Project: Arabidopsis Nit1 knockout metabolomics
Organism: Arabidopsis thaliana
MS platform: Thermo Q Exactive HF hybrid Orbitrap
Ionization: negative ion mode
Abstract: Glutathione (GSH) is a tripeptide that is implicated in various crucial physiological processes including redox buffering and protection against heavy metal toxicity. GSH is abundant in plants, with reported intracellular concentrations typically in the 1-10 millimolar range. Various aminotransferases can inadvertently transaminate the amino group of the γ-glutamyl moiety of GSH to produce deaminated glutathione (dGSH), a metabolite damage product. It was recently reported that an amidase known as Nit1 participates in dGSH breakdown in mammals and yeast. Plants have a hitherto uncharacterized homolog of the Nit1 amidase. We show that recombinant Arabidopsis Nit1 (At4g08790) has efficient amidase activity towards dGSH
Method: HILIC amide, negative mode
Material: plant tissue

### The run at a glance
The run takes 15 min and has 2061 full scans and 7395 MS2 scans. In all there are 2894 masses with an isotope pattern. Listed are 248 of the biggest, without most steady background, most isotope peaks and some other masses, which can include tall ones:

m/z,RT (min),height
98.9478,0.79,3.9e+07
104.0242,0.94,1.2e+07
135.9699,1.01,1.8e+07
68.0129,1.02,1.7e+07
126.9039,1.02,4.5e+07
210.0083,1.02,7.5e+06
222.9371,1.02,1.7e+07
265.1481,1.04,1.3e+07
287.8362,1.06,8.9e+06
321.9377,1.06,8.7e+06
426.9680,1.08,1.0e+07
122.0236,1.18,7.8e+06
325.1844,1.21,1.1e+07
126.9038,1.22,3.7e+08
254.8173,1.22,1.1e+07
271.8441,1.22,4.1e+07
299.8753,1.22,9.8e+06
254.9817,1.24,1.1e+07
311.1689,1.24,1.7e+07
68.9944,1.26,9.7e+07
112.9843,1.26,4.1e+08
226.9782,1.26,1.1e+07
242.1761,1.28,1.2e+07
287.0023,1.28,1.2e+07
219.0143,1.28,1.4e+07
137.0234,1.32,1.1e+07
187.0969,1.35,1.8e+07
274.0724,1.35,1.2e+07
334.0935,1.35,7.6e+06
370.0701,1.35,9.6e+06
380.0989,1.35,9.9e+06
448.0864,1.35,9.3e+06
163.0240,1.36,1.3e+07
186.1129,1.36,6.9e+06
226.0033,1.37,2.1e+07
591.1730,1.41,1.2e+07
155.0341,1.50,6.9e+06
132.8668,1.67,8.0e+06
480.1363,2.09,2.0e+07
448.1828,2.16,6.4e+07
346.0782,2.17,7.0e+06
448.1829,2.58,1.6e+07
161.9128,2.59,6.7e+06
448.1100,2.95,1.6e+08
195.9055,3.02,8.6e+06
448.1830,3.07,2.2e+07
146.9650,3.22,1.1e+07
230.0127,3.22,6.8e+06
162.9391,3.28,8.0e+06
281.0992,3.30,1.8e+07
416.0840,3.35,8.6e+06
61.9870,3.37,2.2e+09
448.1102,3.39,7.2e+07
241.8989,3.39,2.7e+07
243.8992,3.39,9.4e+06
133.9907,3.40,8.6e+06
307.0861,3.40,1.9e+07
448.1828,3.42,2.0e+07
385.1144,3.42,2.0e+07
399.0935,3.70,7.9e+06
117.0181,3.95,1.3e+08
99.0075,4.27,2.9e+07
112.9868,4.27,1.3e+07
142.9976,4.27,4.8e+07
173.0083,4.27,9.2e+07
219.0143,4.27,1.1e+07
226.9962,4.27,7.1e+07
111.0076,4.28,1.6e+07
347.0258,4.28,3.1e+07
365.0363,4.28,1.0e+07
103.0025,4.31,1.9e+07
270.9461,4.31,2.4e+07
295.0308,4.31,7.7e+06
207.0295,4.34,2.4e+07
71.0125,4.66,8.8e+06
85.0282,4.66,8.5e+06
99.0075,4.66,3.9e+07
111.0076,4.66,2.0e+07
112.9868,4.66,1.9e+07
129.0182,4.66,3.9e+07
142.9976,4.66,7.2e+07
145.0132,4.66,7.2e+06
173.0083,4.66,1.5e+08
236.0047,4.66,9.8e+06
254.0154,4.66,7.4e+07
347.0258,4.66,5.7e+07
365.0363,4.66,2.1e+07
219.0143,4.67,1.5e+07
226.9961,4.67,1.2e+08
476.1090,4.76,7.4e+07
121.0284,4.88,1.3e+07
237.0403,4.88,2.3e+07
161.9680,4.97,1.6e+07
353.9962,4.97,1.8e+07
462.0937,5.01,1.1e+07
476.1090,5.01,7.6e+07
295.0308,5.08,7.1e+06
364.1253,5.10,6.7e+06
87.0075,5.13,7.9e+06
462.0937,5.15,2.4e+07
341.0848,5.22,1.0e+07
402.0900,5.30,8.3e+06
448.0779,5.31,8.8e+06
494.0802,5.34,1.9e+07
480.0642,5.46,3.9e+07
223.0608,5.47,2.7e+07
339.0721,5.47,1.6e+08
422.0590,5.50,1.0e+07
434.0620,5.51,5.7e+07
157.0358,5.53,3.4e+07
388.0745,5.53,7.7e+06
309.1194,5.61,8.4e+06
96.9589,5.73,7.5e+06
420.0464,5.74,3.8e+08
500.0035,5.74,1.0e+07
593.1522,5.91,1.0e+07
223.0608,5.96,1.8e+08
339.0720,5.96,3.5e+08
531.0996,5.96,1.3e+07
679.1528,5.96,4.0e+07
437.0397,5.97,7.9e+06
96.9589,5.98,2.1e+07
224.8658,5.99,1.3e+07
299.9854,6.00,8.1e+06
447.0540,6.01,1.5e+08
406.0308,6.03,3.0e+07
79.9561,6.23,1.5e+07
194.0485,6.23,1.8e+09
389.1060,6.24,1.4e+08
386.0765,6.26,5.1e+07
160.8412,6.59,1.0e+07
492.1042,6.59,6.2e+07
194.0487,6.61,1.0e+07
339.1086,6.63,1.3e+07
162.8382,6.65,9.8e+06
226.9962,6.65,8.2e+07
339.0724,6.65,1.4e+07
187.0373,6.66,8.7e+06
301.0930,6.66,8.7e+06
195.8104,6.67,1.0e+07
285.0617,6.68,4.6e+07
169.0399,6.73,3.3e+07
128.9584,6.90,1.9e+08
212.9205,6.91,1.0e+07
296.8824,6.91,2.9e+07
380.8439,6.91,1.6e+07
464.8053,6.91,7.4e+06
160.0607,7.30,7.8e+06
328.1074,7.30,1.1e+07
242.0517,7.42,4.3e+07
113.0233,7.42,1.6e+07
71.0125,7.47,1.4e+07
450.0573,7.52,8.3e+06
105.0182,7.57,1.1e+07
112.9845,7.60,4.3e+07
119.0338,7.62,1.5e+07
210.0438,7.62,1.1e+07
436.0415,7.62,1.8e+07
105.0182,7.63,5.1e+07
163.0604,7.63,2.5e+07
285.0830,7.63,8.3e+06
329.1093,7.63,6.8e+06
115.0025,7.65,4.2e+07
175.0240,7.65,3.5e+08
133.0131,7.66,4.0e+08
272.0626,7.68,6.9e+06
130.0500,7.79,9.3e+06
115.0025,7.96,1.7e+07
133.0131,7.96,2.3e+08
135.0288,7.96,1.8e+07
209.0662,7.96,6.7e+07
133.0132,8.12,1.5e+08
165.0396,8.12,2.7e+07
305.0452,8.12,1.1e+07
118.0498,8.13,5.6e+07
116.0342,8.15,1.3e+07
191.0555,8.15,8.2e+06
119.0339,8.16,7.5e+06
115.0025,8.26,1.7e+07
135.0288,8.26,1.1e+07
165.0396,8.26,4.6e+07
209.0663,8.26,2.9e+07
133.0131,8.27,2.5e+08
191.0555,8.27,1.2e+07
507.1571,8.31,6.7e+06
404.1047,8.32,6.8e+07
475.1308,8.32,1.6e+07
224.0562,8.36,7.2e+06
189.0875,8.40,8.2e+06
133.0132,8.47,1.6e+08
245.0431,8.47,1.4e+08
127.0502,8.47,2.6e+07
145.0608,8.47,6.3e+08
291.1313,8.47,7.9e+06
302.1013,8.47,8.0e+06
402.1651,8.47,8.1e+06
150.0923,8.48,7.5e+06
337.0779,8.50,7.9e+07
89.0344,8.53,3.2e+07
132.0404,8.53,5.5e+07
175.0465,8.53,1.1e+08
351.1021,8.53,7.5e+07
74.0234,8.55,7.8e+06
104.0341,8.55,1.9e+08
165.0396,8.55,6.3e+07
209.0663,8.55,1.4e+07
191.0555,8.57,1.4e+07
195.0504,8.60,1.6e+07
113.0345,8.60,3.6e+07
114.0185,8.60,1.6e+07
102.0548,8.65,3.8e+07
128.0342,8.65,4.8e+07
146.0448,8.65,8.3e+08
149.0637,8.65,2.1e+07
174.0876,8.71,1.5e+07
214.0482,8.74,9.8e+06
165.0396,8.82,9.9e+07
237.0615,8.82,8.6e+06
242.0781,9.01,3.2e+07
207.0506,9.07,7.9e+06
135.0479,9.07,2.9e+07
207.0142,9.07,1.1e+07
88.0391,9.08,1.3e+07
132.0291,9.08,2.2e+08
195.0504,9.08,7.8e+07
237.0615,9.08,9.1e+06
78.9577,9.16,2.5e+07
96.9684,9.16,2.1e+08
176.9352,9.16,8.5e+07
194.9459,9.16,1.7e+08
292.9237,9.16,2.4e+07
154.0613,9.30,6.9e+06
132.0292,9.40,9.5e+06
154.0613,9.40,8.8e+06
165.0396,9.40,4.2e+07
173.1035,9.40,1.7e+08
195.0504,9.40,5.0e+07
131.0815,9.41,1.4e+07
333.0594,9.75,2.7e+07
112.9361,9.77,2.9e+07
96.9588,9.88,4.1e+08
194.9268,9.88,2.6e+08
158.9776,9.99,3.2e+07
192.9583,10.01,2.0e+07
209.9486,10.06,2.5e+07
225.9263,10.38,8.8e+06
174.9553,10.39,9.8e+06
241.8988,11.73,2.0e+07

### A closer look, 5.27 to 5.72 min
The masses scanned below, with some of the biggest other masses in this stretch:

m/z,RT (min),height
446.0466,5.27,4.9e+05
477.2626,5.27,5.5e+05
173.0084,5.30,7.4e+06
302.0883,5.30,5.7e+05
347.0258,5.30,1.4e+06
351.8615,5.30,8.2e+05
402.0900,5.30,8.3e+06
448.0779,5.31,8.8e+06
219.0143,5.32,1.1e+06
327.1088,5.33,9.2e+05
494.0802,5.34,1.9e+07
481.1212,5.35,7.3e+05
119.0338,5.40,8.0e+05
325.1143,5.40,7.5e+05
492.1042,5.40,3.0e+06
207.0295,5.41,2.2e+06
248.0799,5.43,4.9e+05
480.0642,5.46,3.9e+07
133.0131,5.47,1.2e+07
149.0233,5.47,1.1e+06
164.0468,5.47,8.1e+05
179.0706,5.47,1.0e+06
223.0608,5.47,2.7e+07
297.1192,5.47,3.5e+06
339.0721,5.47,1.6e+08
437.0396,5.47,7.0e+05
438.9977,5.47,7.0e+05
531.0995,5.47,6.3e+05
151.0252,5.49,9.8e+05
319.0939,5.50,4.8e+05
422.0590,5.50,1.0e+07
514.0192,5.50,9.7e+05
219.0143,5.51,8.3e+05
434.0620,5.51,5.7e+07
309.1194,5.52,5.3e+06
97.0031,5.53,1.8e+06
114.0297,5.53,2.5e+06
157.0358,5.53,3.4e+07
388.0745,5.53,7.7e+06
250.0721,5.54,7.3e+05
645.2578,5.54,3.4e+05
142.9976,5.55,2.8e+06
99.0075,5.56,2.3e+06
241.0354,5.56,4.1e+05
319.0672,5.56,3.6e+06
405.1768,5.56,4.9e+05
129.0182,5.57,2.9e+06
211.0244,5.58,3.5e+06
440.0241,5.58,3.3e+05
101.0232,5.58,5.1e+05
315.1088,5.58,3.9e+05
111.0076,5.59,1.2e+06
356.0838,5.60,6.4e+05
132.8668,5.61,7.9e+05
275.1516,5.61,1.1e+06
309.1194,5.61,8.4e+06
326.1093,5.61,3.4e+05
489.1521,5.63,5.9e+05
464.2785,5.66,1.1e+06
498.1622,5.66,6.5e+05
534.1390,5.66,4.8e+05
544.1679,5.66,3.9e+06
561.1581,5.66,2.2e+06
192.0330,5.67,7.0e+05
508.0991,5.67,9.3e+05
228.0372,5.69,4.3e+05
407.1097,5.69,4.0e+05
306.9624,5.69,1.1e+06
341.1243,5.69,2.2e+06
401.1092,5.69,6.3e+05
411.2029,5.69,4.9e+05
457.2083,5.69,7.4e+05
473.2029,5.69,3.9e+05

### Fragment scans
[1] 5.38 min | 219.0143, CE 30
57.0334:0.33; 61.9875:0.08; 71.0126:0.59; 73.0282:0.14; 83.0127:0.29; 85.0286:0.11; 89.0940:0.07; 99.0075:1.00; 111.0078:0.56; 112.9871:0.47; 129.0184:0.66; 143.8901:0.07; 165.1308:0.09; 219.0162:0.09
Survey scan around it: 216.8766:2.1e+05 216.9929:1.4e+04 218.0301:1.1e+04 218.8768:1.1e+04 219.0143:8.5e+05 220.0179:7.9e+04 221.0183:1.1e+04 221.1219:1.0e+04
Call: Assigned ions: 129.0184 C5H5O4-, 112.9871 C4HO4-, 111.0078 C5H3O3-, 99.0075 C4H3O3-, 71.0126 C3H3O2-, 57.0334 C3H5O-. The ion is C7H7O8-. (p = 0.99)

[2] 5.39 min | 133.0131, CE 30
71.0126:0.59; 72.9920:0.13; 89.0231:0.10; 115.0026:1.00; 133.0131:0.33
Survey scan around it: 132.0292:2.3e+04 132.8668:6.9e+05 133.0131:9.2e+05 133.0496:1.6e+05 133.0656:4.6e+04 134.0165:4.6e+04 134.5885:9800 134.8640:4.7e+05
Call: Fragment formulas: 115.0026 C4H3O4-, 89.0231 C3H5O3-, 72.9920 C2HO3-, 71.0126 C3H3O2-. The ion is C4H5O5-. (p = 0.92)

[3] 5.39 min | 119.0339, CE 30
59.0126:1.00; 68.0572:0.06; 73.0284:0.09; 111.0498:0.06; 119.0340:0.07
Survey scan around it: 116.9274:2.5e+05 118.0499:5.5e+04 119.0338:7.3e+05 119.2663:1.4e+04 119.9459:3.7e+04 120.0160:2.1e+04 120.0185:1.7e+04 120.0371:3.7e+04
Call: Mass differences fit C2H4O2 to 59.0126. Assigned ions: 73.0284 C3H5O2-, 59.0126 C2H3O2-. Ion formula probably C4H7O4-. (p = 0.75)

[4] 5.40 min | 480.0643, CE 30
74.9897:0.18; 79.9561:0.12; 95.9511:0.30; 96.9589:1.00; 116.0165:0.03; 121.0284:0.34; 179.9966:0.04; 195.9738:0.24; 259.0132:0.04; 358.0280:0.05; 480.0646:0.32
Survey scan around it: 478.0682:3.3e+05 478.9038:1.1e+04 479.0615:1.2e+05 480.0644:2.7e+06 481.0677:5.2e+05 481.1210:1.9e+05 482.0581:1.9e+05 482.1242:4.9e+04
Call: Diagnostic: 96.9589 hydrogen sulfate. Putatively Glucomalcomiin (C17H23NO11S2, [M-H]-): O=C(OCCCC(=NOS(=O)(=O)O)SC1OC(CO)C(O)C(O)C1O)c1ccccc1 A positional isomer or stereoisomer could give the same spectrum. Class: Organic oxygen compounds > Organooxygen compounds.

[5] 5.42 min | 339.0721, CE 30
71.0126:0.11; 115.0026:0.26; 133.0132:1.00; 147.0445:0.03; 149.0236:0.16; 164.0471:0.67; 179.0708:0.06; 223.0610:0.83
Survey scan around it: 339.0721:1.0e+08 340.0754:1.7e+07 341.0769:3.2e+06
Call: Fragment formulas: 223.0610 C11H11O5-, 149.0236 C8H5O3-, 133.0132 C4H5O5-, 115.0026 C4H3O4-. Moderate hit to Sinapoyl malate, c1(OC)cc(C=CC(=O)OC(CC(=O)O)C(=O)O)cc(OC)c1O; C15H16O9 as [M-H]-. The formula is firmer than the structure. Belongs to Phenylpropanoids and polyketides > Cinnamic acids and derivatives.

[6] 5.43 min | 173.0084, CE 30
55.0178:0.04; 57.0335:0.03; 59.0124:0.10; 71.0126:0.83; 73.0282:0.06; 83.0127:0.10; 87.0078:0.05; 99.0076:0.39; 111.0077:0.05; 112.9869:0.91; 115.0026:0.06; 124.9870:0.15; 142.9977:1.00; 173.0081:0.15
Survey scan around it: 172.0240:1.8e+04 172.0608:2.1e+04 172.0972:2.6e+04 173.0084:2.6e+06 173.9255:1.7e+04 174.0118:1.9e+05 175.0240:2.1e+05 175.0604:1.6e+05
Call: Fragments: 142.9977 C5H3O5-, 112.9869 C4HO4-, 99.0076 C4H3O3-, 83.0127 C4H3O2-, 71.0126 C3H3O2-, 59.0124 C2H3O2-. Putatively Dehydroascorbic acid (C6H6O6, [M-H]-): O=C1OC(C(O)CO)C(=O)C1=O. Belongs to Organoheterocyclic compounds / Lactones.

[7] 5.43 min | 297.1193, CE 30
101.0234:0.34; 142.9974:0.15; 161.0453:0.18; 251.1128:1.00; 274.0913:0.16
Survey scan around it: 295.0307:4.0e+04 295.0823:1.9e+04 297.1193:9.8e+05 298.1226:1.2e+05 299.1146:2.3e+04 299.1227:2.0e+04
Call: Assigned product ions: 251.1128 C10H19O7-, 161.0453 C6H9O5-, 142.9974 C5H3O5-, 101.0234 C4H5O3-. The ion is C11H21O9-. (p = 0.97)

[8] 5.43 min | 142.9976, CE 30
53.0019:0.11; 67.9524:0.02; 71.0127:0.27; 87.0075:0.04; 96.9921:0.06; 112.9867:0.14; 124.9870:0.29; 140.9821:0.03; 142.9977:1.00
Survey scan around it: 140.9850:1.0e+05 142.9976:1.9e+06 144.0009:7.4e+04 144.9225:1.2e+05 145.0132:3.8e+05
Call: Peaks explained: 112.9867 C4HO4-, 71.0127 C3H3O2-, 53.0019 C3HO-. The ion is C5H3O5-. (p = 1.00)

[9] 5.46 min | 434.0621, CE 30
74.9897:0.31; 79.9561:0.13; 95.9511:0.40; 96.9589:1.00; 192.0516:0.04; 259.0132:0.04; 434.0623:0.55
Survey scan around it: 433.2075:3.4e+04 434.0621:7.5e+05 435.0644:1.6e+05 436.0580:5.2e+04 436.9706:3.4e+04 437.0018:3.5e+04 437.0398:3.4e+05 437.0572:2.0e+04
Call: Fragment formulas: 96.9589 HO4S-, 74.9897 C2H3OS-. The ion is C13H24NO9S3-. (p = 0.99) Class: Organooxygen compounds.

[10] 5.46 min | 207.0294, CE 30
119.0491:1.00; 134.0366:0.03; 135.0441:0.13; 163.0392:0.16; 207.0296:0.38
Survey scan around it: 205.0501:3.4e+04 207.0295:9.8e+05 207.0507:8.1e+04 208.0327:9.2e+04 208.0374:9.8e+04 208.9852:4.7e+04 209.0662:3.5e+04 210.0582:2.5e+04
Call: Fragments: 163.0392 C9H7O3-, 135.0441 C8H7O2-, 119.0491 C8H7O-. Likely formula C10H8O5 ([M-H]-, ion C10H7O5-). (p = 0.99)

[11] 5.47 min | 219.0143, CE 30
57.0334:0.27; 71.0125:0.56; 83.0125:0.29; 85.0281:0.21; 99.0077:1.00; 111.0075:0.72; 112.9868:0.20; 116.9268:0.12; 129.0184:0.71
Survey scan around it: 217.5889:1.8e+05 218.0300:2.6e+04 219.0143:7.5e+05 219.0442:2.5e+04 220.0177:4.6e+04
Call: Assigned ions: 129.0184 C5H5O4-, 111.0075 C5H3O3-, 99.0077 C4H3O3-. The ion is C7H7O8-. (p = 0.99)

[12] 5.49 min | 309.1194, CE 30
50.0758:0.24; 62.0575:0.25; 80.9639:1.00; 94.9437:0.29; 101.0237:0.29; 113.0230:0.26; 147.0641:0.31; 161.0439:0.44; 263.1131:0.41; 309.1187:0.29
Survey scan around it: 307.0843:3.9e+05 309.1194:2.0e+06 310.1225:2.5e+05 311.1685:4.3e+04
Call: Mass differences fit CH2O2 to 263.1131, C6H10O5 to 147.0641. The ion is C12H21O9-. A better scan would help confirm this.

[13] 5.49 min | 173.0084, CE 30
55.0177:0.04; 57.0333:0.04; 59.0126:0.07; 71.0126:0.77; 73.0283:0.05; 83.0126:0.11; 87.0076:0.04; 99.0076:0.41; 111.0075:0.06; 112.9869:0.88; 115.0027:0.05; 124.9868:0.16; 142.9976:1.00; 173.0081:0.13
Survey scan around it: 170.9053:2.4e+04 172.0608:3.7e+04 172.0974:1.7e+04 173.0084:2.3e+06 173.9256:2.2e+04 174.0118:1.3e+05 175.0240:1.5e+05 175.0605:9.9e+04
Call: Neutral losses: CH2O (formaldehyde) to 142.9976. [M-H]- of Dehydroascorbic acid (C6H6O6); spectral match. O=C1OC(C(O)CO)C(=O)C1=O Stereochemistry is not determined. (Organoheterocyclic compounds > Lactones)

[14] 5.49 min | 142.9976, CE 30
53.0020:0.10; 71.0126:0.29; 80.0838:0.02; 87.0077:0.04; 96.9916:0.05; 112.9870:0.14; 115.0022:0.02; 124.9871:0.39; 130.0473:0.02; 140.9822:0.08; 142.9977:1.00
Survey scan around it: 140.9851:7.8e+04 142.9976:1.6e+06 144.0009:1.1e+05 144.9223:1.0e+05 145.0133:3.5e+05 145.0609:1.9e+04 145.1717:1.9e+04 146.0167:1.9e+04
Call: Assigned ions: 115.0022 C4H3O4-, 112.9870 C4HO4-, 96.9916 C4HO3-, 87.0077 C3H3O3-, 71.0126 C3H3O2-, 53.0020 C3HO-. The ion is C5H3O5-. (p = 1.00)

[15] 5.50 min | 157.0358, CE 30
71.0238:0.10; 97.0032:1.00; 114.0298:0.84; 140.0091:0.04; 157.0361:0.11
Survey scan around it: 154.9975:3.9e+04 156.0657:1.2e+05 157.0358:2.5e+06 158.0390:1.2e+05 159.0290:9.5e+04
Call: Fragment formulas: 114.0298 C3H4N3O2-, 97.0032 C3HN2O2-. Allantoin, C4H6N4O3, [M-H]-, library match (level 2). SMILES N=C(O)NC1N=C(O)N=C1O Alternative with the same formula: allantonin (NC(=O)Nc1[nH]c(=O)[nH]c1O). Compound class: Azoles.

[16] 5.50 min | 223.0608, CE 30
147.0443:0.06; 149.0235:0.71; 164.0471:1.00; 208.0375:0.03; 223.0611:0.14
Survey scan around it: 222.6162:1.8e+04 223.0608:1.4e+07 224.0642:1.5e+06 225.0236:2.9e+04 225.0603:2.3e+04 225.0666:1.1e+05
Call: Elutes with scan 5, whose fragments include this mass, so it may be a piece formed before the scan. From this scan alone: C11H12O5, [M-H]-: Sinapic acid or an isomer (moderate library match). COc1cc(C=CC(=O)O)cc(OC)c1O. Class: Cinnamic acids and derivatives.

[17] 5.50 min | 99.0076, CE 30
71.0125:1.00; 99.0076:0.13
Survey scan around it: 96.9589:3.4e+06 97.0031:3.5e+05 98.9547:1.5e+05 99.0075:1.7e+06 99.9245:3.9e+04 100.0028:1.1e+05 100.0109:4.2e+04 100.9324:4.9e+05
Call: The ion is C4H3O3-. (p = 0.91)

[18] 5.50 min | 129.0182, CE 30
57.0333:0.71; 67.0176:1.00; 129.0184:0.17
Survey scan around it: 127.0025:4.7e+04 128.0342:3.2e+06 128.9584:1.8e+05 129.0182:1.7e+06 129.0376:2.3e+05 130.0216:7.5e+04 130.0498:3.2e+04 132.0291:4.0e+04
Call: Assigned product ions: 67.0176 C4H3O-, 57.0333 C3H5O-. The ion is C5H5O4-. (p = 1.00)

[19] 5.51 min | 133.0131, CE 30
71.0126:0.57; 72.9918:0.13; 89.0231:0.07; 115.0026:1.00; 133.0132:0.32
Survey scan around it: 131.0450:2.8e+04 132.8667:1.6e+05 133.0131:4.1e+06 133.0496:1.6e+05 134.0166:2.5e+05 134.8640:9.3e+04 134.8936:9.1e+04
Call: Fragments: 115.0026 C4H3O4-, 71.0126 C3H3O2-. [M-H]-, C4H6O5, O=C(O)CC(O)C(=O)O, Malic acid [level 2]. (Hydroxy acids and derivatives)

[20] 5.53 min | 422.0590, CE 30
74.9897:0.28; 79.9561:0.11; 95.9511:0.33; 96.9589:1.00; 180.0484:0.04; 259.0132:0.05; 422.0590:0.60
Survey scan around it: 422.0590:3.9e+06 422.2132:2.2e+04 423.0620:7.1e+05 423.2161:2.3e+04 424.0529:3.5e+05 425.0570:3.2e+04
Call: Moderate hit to Gluconasturtiin, OC1C(SC(CCc2ccccc2)=NOS(=O)(=O)O)OC(CO)C(O)C1O; C15H21NO9S2 as [M-H]-. The formula is firmer than the structure. Belongs to Organic oxygen compounds / Organooxygen compounds.

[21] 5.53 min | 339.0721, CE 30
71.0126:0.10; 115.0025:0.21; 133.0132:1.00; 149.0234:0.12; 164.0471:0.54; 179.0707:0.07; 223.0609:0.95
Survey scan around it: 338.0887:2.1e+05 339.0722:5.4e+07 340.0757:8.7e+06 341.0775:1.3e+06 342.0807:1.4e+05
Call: Peaks explained: 223.0609 C11H11O5-, 149.0234 C8H5O3-, 133.0132 C4H5O5-, 115.0025 C4H3O4-. [M-H]- of C15H16O9. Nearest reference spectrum Sinapoyl malate, COc1cc(C=CC(=O)OC(CC(=O)O)C(=O)O)cc(OC)c1O; the fit is partial, so an isomer is as likely. Class: Phenylpropanoids and polyketides / Cinnamic acids and derivatives.

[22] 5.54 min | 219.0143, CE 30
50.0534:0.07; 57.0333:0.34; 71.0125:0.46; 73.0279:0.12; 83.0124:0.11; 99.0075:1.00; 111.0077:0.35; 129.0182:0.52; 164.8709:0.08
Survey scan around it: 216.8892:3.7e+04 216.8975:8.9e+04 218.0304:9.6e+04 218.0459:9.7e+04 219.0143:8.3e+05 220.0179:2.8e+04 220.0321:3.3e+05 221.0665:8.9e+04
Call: Fragments: 129.0182 C5H5O4-, 111.0077 C5H3O3-, 99.0075 C4H3O3-, 71.0125 C3H3O2-. The ion is C7H7O8-. (p = 0.99)

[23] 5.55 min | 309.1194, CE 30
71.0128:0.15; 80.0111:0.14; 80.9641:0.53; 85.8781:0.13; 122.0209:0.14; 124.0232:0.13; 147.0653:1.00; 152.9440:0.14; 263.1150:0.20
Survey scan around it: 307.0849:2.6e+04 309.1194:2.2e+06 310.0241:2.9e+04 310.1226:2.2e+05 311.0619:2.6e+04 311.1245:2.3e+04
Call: Mass differences fit C6H10O5 to 147.0653. Ion formula probably C12H21O9-. (p = 0.60)

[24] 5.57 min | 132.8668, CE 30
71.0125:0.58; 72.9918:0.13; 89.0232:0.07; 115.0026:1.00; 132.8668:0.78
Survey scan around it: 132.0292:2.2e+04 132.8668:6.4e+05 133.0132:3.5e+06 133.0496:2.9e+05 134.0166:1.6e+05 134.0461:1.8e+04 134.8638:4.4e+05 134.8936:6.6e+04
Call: Unassigned. The spectrum may be mixed.

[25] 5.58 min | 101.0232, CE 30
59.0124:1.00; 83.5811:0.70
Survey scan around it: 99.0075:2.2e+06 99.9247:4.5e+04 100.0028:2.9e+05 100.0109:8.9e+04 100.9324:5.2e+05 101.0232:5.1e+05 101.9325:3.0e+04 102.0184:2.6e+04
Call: Mass differences fit C2H2O to 59.0124. Ion formula probably C4H5O3-. A better scan would help confirm this. (p = 0.89) The spectrum may be mixed.

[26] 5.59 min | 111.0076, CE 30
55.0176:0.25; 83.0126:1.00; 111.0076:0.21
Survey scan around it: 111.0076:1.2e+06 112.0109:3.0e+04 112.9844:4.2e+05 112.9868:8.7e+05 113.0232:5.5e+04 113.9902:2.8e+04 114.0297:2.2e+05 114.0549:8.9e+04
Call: Mass differences fit CO to 83.0126. Likely formula C5H4O3 ([M-H]-, ion C5H3O3-). A better scan would help confirm this. (p = 0.78)

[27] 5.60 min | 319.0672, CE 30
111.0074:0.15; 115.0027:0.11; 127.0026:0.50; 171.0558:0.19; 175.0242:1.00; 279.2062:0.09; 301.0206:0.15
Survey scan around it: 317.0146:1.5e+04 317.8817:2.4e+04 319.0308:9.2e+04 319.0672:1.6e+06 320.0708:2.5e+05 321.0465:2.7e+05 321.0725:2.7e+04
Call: By mass alone: 115.0027 C4H3O4-. Candidate ion formulas, none certain: C13H11N4O6- 0.36.

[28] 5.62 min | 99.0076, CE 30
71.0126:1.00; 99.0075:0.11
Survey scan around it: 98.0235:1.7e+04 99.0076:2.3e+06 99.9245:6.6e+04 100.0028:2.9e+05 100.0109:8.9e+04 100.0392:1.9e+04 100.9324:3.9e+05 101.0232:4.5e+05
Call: Mass differences fit CO to 71.0126. Ion formula probably C4H3O3-. (p = 0.88)

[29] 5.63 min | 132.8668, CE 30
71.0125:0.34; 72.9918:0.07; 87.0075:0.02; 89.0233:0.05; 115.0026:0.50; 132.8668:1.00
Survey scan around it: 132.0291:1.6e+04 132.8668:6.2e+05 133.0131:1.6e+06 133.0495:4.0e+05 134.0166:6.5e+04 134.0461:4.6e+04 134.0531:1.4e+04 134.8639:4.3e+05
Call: Unassigned. The spectrum may be mixed.

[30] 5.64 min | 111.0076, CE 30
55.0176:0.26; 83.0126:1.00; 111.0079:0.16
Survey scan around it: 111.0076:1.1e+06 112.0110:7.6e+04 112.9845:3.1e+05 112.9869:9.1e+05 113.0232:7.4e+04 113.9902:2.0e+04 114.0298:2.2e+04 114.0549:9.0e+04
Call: Mass differences fit CO to 83.0126. Likely formula C5H4O3 ([M-H]-, ion C5H3O3-). A better scan would help confirm this. (p = 0.78)

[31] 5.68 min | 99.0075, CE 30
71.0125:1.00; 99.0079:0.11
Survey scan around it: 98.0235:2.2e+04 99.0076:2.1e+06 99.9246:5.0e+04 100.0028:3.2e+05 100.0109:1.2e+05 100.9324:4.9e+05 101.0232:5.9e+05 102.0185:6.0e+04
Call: Mass differences fit CO to 71.0125. The ion is C4H3O3-. A better scan would help confirm this. (p = 0.98)

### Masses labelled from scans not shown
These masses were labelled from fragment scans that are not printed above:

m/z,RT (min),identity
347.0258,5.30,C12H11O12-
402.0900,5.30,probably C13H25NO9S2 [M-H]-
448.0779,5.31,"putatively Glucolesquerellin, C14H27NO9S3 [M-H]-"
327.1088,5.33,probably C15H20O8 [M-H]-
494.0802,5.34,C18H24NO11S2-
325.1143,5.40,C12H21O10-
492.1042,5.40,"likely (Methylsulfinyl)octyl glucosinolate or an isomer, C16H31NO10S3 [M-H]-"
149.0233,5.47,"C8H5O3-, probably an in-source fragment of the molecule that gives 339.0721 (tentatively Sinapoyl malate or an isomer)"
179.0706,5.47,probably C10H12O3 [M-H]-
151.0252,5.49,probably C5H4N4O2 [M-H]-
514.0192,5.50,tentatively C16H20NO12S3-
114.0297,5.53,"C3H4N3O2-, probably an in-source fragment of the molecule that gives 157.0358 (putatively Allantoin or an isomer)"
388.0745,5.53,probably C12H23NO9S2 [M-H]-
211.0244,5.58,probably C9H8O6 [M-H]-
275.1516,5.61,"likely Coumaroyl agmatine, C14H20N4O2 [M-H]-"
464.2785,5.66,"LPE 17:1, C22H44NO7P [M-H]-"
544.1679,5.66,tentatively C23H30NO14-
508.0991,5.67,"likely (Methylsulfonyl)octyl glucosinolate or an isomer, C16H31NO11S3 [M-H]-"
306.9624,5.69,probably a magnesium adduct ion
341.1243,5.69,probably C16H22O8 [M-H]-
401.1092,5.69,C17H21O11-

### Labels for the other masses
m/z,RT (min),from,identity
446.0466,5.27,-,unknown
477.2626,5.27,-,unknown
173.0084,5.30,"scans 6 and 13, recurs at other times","putatively Dehydroascorbic acid, C6H6O6 [M-H]- (perhaps background, or a peak's tail)"
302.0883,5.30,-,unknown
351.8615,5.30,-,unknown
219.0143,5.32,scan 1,C7H7O8-
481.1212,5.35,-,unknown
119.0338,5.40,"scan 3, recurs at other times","tentatively C4H7O4- (perhaps background, or a peak's tail)"
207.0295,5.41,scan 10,probably C10H8O5 [M-H]-
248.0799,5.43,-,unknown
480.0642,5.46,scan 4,"putatively Glucomalcomiin, C17H23NO11S2 [M-H]-"
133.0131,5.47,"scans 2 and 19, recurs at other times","putatively Malic acid, C4H6O5 [M-H]- (perhaps background, or a peak's tail)"
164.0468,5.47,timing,probably an in-source fragment of the molecule that gives 339.0721 (tentatively Sinapoyl malate or an isomer)
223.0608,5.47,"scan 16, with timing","tentatively Sinapic acid or an isomer, C11H12O5 [M-H]-, though it may just be an in-source fragment of the molecule that gives 339.0721 (tentatively Sinapoyl malate or an isomer)"
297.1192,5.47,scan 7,C11H21O9-
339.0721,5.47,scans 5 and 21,"tentatively Sinapoyl malate or an isomer, C15H16O9 [M-H]-"
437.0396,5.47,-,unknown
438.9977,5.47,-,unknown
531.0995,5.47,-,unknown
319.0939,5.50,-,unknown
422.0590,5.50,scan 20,"tentatively Gluconasturtiin or an isomer, C15H21NO9S2 [M-H]-"
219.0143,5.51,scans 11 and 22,C7H7O8-
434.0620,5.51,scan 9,C13H24NO9S3-
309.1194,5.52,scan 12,probably C12H21O9-
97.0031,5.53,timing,probably an in-source fragment of the molecule that gives 157.0358 (putatively Allantoin or an isomer)
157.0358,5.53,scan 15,"putatively Allantoin or an isomer, C4H6N4O3 [M-H]-"
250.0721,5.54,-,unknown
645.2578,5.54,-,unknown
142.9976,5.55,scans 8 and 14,C5H3O5-
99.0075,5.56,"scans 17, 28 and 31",C4H3O3-
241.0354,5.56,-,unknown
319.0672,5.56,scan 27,unknown
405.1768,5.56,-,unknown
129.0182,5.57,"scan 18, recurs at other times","C5H5O4- (perhaps background, or a peak's tail)"
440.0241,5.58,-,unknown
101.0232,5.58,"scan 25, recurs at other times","tentatively C4H5O3- (the spectrum may be mixed) (perhaps background, or a peak's tail)"
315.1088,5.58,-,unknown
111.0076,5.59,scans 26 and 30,probably C5H4O3 [M-H]-
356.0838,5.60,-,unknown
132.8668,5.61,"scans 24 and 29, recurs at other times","unknown (perhaps background, or a peak's tail)"
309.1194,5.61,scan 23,tentatively C12H21O9-
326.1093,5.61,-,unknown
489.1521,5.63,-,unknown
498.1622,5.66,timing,probably [M-H]- of the molecule that gives 544.1679 (tentatively C22H29NO12)
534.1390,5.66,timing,probably [M+Cl]- of the molecule that gives 544.1679 (tentatively C22H29NO12)
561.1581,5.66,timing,probably [M+NO3]- of the molecule that gives 544.1679 (tentatively C22H29NO12)
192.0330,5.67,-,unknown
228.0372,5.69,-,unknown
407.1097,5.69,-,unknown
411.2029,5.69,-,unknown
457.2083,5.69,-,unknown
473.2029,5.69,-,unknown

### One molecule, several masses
- At 5.47 min, 3 masses probably come from one molecule, tentatively Sinapoyl malate or an isomer (C15H16O9): 339.0721 [M-H]-, 149.0233 fragment and 164.0468 fragment.
- At 5.53 min, 3 masses probably come from one molecule, putatively Allantoin or an isomer (C4H6N4O3): 157.0358 [M-H]-, 97.0031 fragment and 114.0297 fragment.
- At 5.66 min, 4 masses probably come from one molecule, C22H29NO12: 544.1679 [M+HCOO]-, 498.1622 [M-H]-, 534.1390 [M+Cl]- and 561.1581 [M+NO3]-.